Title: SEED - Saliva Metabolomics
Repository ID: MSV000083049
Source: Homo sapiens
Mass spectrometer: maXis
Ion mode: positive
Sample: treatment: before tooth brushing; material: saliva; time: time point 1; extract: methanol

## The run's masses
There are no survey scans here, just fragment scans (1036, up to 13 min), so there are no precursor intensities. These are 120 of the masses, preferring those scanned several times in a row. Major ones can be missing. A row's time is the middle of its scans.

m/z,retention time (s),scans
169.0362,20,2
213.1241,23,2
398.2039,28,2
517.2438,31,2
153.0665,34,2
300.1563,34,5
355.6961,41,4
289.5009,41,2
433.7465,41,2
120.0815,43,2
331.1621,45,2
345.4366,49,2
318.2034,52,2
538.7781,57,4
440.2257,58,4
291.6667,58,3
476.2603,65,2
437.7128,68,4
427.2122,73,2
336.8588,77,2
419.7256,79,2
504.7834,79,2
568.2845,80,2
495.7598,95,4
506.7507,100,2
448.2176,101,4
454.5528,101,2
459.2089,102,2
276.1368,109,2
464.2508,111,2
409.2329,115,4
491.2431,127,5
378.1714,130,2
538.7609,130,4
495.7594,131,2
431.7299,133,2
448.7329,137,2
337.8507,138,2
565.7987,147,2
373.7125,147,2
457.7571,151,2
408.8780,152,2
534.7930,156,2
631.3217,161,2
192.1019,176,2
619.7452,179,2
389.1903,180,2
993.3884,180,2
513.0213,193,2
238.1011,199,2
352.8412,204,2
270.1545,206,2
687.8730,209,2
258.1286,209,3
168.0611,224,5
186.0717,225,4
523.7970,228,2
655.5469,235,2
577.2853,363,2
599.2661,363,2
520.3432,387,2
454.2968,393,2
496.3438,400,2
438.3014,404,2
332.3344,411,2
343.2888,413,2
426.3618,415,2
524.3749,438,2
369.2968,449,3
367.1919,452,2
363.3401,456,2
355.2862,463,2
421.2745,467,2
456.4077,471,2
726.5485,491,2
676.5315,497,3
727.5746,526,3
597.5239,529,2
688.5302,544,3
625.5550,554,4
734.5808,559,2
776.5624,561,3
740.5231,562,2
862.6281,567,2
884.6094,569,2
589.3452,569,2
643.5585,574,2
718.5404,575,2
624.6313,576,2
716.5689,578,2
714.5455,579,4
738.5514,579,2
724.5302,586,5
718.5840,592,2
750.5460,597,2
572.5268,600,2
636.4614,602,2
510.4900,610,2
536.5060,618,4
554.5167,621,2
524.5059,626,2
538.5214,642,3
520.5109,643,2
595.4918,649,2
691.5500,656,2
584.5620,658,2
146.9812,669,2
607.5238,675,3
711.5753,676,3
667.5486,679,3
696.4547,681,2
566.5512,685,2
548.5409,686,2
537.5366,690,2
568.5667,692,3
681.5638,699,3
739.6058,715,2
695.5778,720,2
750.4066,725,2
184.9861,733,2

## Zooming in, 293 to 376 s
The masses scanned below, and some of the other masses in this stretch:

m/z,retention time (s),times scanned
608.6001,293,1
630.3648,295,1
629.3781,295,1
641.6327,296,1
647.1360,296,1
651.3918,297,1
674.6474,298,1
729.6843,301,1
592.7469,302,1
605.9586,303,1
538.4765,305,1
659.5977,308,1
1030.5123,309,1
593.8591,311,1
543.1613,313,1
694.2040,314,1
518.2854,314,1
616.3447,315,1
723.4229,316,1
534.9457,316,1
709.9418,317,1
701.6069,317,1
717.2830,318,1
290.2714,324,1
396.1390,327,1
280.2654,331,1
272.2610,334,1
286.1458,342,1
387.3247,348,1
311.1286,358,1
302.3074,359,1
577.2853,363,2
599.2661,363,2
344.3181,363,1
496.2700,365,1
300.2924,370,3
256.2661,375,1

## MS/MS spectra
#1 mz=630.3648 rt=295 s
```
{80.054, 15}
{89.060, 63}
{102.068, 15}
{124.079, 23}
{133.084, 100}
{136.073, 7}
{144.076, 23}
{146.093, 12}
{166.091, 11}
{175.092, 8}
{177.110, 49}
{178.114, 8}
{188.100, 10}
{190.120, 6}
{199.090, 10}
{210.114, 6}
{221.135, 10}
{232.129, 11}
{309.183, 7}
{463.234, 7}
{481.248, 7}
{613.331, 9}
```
By mass alone: 146.093 C5H12N3O2+, 89.060 C4H9O2+.

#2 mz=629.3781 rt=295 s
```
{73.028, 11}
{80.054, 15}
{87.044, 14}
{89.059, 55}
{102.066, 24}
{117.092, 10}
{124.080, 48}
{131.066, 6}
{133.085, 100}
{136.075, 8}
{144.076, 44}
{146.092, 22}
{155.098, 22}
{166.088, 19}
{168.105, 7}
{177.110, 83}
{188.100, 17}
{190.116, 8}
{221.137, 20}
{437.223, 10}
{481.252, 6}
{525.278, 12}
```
By mass alone: 146.092 C5H12N3O2+, 102.066 C3H8N3O+, 87.044 C4H7O2+, 73.028 C3H5O2+.

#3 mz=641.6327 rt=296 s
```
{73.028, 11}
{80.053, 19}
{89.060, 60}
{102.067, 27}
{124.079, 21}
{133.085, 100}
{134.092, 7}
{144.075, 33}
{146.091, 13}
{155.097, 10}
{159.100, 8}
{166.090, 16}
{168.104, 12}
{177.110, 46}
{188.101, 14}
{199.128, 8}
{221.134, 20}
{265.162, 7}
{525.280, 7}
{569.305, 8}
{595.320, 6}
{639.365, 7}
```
By mass alone: 89.060 C4H9O2+, 73.028 C3H5O2+.

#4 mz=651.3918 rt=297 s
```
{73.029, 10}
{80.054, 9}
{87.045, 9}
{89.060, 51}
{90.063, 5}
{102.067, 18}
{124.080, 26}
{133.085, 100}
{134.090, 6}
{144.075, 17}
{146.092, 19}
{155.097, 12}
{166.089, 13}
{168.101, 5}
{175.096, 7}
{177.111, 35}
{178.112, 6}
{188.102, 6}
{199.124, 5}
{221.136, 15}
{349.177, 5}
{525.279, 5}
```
By mass alone: 146.092 C5H12N3O2+, 89.060 C4H9O2+, 87.045 C4H7O2+, 73.029 C3H5O2+.

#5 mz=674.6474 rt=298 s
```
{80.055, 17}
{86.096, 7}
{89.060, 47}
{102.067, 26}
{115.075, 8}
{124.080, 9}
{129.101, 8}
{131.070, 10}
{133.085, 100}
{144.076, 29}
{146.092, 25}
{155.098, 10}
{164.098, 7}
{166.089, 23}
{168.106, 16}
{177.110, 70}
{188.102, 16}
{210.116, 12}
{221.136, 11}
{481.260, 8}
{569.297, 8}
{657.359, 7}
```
By mass alone: 146.092 C5H12N3O2+, 89.060 C4H9O2+, 86.096 C5H12N+.

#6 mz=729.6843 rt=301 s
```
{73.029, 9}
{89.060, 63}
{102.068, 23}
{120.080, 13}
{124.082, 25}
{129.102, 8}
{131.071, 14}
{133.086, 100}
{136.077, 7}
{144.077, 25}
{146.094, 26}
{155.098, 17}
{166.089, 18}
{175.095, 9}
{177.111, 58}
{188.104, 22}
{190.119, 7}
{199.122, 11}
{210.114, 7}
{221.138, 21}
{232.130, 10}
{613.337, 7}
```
By mass alone: 144.077 C5H10N3O2+, 89.060 C4H9O2+, 73.029 C3H5O2+.

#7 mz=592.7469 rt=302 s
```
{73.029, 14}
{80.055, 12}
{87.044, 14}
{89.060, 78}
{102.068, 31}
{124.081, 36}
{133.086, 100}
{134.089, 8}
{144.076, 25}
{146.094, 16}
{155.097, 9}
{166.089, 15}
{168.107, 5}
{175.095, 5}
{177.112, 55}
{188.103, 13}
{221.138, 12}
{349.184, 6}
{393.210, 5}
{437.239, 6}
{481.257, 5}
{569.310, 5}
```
By mass alone: 89.060 C4H9O2+, 87.044 C4H7O2+, 73.029 C3H5O2+.

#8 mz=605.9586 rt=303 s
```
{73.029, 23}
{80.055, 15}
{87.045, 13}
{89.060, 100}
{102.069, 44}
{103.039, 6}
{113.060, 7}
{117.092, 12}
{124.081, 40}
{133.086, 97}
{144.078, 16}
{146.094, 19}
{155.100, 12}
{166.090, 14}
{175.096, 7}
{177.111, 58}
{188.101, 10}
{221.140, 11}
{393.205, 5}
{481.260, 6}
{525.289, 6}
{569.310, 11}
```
By mass alone: 103.039 C4H7O3+, 89.060 C4H9O2+, 87.045 C4H7O2+, 73.029 C3H5O2+.

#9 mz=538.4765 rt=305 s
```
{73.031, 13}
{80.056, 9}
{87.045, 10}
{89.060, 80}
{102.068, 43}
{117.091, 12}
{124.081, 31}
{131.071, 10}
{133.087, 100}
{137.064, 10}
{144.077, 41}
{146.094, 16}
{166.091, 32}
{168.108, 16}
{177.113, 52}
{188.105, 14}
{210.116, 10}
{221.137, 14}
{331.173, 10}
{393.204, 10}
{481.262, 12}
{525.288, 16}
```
By mass alone: 144.077 C5H10N3O2+, 89.060 C4H9O2+, 87.045 C4H7O2+.

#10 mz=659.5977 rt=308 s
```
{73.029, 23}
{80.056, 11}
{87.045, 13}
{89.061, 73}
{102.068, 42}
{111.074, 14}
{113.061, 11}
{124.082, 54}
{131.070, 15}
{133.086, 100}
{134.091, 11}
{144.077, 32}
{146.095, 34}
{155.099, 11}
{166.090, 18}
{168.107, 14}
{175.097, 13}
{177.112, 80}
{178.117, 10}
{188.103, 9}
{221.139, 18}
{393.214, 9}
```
By mass alone: 89.061 C4H9O2+, 87.045 C4H7O2+, 73.029 C3H5O2+.

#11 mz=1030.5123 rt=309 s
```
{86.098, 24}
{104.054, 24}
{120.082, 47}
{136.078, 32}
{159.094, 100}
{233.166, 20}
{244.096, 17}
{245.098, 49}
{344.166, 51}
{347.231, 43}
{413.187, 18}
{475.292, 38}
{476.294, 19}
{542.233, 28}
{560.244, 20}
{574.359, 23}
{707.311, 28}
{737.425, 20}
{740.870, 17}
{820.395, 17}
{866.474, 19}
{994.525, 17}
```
By mass alone: 136.078 C8H10NO+, 120.082 C8H10N+.

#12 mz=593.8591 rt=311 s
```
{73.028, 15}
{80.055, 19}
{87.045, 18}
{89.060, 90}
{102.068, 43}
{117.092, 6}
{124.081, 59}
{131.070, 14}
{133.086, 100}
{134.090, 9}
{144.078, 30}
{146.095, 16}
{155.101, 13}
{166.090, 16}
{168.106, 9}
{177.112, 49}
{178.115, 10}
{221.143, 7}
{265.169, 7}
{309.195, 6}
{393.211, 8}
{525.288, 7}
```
By mass alone: 89.060 C4H9O2+, 87.045 C4H7O2+, 73.028 C3H5O2+.

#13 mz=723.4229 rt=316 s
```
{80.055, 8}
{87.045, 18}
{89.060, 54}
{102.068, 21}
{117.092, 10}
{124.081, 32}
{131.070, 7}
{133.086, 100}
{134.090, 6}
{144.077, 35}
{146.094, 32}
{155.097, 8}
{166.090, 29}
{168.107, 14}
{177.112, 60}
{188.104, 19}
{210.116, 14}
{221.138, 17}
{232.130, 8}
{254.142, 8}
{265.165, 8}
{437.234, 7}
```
By mass alone: 89.060 C4H9O2+, 87.045 C4H7O2+.

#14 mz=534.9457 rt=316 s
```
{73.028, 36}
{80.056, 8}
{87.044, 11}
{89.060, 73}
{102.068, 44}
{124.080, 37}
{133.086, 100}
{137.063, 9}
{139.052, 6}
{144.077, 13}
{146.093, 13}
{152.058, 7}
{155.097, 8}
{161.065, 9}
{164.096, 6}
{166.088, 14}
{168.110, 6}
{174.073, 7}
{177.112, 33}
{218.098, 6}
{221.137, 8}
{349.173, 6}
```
By mass alone: 144.077 C5H10N3O2+, 89.060 C4H9O2+, 87.044 C4H7O2+, 73.028 C3H5O2+.

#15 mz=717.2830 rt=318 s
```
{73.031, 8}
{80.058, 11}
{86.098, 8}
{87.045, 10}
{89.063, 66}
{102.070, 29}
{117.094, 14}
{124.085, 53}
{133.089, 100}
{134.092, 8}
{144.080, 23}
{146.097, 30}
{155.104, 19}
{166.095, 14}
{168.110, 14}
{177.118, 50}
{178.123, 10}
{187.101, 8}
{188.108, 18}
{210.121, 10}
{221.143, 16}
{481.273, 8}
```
By mass alone: 87.045 C4H7O2+, 86.098 C5H12N+.

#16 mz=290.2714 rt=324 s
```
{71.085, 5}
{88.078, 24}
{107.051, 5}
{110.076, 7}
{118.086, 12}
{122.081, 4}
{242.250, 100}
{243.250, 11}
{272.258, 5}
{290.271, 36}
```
C16H36NO3+; most likely C16H35NO3 as [M+H]+. No structure assigned. (p = 0.81). Likely class: Organonitrogen compounds.
Structure candidates for C16H35NO3 [M+H]+, most likely first:
N,N-bis(2-hydroxyethyl)dodecan-1-amine oxide, CCCCCCCCCCCC[N+]([O-])(CCO)CCO: 46%
other: 54%
Fragment ions:
m/z 290.271 precursor
m/z 272.258 C16H34NO2+ loss of H2O
m/z 242.250 C15H32NO+ loss of CH4O2
m/z 122.081 C4H12NO3+
m/z 118.086 C5H12NO2+
m/z 71.085 C5H11+

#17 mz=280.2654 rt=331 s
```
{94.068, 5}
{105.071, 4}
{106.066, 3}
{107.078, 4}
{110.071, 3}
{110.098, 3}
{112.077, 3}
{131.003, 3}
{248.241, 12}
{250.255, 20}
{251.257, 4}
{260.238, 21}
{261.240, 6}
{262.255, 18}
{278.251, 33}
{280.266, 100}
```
Ion formula C18H34NO+; adduct and structure open.

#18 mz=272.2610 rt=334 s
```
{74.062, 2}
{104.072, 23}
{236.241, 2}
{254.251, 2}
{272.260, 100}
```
Ion formula C16H34NO2+; adduct and structure open. (p = 1.00).
Structure candidates for C16H33NO2 [M+H]+, most likely first:
2-(Dodecyldimethylammonio)acetate, CCCCCCCCCCCC[N+](C)(C)CC(=O)[O-]: 18%
other: 82%
Fragment ions:
m/z 272.260 precursor
m/z 254.251 C16H32NO+ loss of H2O
m/z 236.241 C16H30N+ loss of 2 H2O
m/z 104.072 C4H10NO2+
m/z 74.062 C3H8NO+

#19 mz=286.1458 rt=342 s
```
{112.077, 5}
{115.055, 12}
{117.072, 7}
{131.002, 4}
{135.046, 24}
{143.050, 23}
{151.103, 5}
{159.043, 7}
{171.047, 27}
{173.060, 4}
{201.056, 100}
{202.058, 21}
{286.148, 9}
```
Putatively Piperine (C17H19NO3, [M+H]+): O=C(C=CC=Cc1ccc2c(c1)OCO2)N1CCCCC1.
Fragment ions:
m/z 286.148 precursor
m/z 201.056 C12H9O3+ from *C(=O)C=CC=Cc1ccc2c(c1)OCO2
m/z 173.060 C11H9O2+ from *C=CC=Cc1ccc2c(c1)OCO2
m/z 171.047 C11H7O2+
m/z 143.050 C10H7O+
m/z 135.046 C8H7O2+
m/z 115.055 C9H7+
m/z 112.077 C6H10NO+ from *C(=O)N1CCCCC1

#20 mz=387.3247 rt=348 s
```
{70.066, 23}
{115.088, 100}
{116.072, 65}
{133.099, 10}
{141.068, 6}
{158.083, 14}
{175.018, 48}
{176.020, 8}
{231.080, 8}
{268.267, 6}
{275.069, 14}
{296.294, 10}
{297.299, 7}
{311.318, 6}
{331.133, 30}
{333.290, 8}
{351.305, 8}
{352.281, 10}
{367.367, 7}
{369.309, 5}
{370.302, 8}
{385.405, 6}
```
[M+H]+ of C21H42N2O4; a weak lead is 3-hydroxyhexadecanoyl ornithine, CCCCCCCCCCCCCC(O)CC(=O)NC(CCCN)C(=O)O or something close to it. A better scan would help confirm this. (p = 0.57).
Fragment ions:
m/z 351.305 C21H39N2O2+ loss of 2 H2O
m/z 333.290 C21H37N2O+ loss of 3 H2O
m/z 296.294 C19H38NO+ loss of C2H5NO3
m/z 268.267 C17H34NO+
m/z 158.083 C7H12NO3+
m/z 141.068 C6H9N2O2+
m/z 133.099 C5H13N2O2+
m/z 116.072 C5H10NO2+
m/z 115.088 C5H11N2O+
m/z 70.066 C4H8N+

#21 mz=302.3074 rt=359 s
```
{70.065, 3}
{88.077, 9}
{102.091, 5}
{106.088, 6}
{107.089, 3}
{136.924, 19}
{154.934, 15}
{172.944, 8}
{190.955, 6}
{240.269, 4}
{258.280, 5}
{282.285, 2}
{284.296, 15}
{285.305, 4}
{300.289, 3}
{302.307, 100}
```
Ion formula C18H40NO2+; adduct and structure open. A better scan would help confirm this.

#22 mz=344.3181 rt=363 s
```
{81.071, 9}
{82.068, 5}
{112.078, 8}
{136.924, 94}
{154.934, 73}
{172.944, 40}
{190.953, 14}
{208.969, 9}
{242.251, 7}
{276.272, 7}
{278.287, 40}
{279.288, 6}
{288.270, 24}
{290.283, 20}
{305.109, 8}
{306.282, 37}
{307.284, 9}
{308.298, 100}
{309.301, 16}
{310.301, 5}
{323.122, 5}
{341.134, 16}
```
Ion formula probably C20H42NO3+. A better scan would help confirm this. Much of the strong signal is not assigned to this ion.

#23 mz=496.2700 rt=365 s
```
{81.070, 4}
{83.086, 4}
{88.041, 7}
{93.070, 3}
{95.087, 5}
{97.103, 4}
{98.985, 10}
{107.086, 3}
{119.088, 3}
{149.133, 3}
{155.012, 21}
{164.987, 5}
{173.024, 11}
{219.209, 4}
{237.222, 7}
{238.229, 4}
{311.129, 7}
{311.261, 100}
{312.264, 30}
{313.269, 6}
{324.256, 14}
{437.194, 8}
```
A weak lead: LPS 16:1, C22H42NO9P, [M+H]+. (p = 0.63).
Fragment ions:
m/z 437.194 C19H34O9P+ loss of C3H9N
m/z 324.256 C19H34NO3+
m/z 311.261 C19H35O3+
m/z 311.129 C12H24O7P+
m/z 237.222 C16H29O+
m/z 155.012 C3H8O5P+
m/z 98.985 H4O4P+
m/z 97.103 C7H13+
m/z 95.087 C7H11+
m/z 88.041 C3H6NO2+
m/z 81.070 C6H9+

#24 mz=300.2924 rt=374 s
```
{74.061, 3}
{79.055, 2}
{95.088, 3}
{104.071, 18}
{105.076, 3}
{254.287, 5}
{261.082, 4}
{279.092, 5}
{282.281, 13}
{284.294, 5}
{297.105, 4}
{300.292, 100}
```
C18H38NO2+; most likely C18H37NO2 as [M+H]+. No structure assigned. (p = 0.90).
Fragment ions:
m/z 300.292 precursor
m/z 282.281 C18H36NO+ loss of H2O
m/z 254.287 C17H36N+ loss of CH2O2
m/z 104.071 C4H10NO2+
m/z 95.088 C7H11+
m/z 79.055 C6H7+
m/z 74.061 C3H8NO+

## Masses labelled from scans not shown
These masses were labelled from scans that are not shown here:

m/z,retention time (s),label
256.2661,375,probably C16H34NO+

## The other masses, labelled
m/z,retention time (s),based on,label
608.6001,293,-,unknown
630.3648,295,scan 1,unknown
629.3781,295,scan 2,unknown
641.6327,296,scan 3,unknown
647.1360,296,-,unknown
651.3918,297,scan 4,unknown
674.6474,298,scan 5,unknown
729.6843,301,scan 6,unknown
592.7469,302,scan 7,unknown
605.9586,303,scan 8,unknown
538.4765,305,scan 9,unknown
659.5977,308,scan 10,unknown
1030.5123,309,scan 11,unknown
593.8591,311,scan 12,unknown
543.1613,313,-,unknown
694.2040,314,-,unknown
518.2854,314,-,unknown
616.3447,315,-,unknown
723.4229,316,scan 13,unknown
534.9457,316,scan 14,unknown
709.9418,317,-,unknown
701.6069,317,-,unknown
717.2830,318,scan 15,unknown
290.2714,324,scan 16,probably C16H35NO3 [M+H]+
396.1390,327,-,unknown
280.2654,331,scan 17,probably C18H34NO+
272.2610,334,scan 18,C16H34NO2+
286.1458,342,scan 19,"putatively Piperine, C17H19NO3 [M+H]+"
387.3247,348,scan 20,"tentatively 3-hydroxyhexadecanoyl ornithine or an isomer, C21H42N2O4 [M+H]+"
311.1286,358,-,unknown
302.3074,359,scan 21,probably C18H40NO2+
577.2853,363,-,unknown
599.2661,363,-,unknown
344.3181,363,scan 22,tentatively C20H42NO3+ (the spectrum may be mixed)
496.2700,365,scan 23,"tentatively LPS 16:1, C22H42NO9P [M+H]+"
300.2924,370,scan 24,probably C18H37NO2 [M+H]+